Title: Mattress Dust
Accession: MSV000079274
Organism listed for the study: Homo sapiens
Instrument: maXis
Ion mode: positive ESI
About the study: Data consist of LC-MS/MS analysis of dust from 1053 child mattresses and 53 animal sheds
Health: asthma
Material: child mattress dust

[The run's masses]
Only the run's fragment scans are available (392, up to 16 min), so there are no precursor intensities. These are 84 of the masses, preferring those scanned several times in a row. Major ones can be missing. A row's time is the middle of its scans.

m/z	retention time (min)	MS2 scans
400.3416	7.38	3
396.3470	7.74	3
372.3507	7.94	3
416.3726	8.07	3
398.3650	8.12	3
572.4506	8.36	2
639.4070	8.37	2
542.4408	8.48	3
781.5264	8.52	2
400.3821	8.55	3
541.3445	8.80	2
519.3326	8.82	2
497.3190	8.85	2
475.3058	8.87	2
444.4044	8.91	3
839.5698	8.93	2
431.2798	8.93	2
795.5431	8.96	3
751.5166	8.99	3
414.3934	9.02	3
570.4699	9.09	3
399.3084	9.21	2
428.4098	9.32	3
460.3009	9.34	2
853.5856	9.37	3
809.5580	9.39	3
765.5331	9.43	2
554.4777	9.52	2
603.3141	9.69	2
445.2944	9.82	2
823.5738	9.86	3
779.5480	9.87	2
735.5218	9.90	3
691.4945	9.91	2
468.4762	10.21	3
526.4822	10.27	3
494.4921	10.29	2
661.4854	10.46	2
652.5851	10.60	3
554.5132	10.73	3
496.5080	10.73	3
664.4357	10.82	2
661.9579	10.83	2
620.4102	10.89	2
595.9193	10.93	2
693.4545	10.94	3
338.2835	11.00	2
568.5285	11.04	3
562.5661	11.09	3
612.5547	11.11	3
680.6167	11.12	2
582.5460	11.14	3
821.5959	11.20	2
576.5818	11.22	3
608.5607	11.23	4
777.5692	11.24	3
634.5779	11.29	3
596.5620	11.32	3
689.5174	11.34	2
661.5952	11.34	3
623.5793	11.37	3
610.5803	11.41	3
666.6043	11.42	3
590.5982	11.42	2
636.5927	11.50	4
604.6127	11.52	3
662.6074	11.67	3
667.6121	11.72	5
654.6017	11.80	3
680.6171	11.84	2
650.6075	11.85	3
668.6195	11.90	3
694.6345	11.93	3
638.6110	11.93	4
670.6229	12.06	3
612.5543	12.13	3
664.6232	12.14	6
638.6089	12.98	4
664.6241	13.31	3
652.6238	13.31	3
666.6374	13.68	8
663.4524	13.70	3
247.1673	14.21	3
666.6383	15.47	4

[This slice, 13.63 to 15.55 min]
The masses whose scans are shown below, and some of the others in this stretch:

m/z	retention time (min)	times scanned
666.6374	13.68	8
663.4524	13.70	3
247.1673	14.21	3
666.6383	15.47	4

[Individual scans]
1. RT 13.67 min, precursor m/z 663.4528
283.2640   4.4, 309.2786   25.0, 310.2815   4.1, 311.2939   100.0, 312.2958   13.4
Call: Best ion formula, uncertain: C42H64O4P+. A better scan would help confirm this.

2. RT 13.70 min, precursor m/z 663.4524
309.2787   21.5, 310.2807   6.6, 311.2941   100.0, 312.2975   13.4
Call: Best ion formula, uncertain: C42H64O4P+. A better scan would help confirm this.

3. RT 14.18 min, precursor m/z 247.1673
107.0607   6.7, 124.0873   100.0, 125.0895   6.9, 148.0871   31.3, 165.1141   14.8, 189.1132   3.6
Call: Best ion formula, uncertain: C12H19N6+. Estimated probability 0.74.
Annotated peaks: 107.0607 C6H7N2+ (C6H12N4 lost); 124.0873 C6H10N3+ (C6H9N3 lost); 148.0871 C8H10N3+ (C4H9N3 lost); 165.1141 C8H13N4+ (C4H6N2 lost)

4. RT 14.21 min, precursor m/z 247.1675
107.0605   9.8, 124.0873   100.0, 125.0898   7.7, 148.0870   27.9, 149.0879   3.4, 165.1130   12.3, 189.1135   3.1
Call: Best ion formula, uncertain: C12H19N6+. Estimated probability 0.74.
Annotated peaks: 107.0605 C6H7N2+ (C6H12N4 lost); 124.0873 C6H10N3+ (C6H9N3 lost); 148.0870 C8H10N3+ (C4H9N3 lost); 165.1130 C8H13N4+ (C4H6N2 lost)

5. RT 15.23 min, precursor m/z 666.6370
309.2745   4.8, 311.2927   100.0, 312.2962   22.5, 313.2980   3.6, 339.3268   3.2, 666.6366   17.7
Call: Best ion formula, uncertain: C42H84NO4+. Estimated probability 0.64.

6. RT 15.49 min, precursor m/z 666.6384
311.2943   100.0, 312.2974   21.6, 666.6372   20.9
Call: Best ion formula, uncertain: C42H84NO4+. Estimated probability 0.64.

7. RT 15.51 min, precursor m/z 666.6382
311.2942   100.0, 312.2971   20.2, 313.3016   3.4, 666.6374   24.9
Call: Best ion formula, uncertain: C42H84NO4+. Estimated probability 0.64.

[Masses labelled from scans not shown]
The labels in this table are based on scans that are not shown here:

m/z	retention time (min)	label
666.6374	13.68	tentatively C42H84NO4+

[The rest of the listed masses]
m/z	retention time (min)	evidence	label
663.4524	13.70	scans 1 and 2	tentatively C42H64O4P+
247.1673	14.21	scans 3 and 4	tentatively C12H19N6+
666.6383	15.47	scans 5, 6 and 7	tentatively C42H84NO4+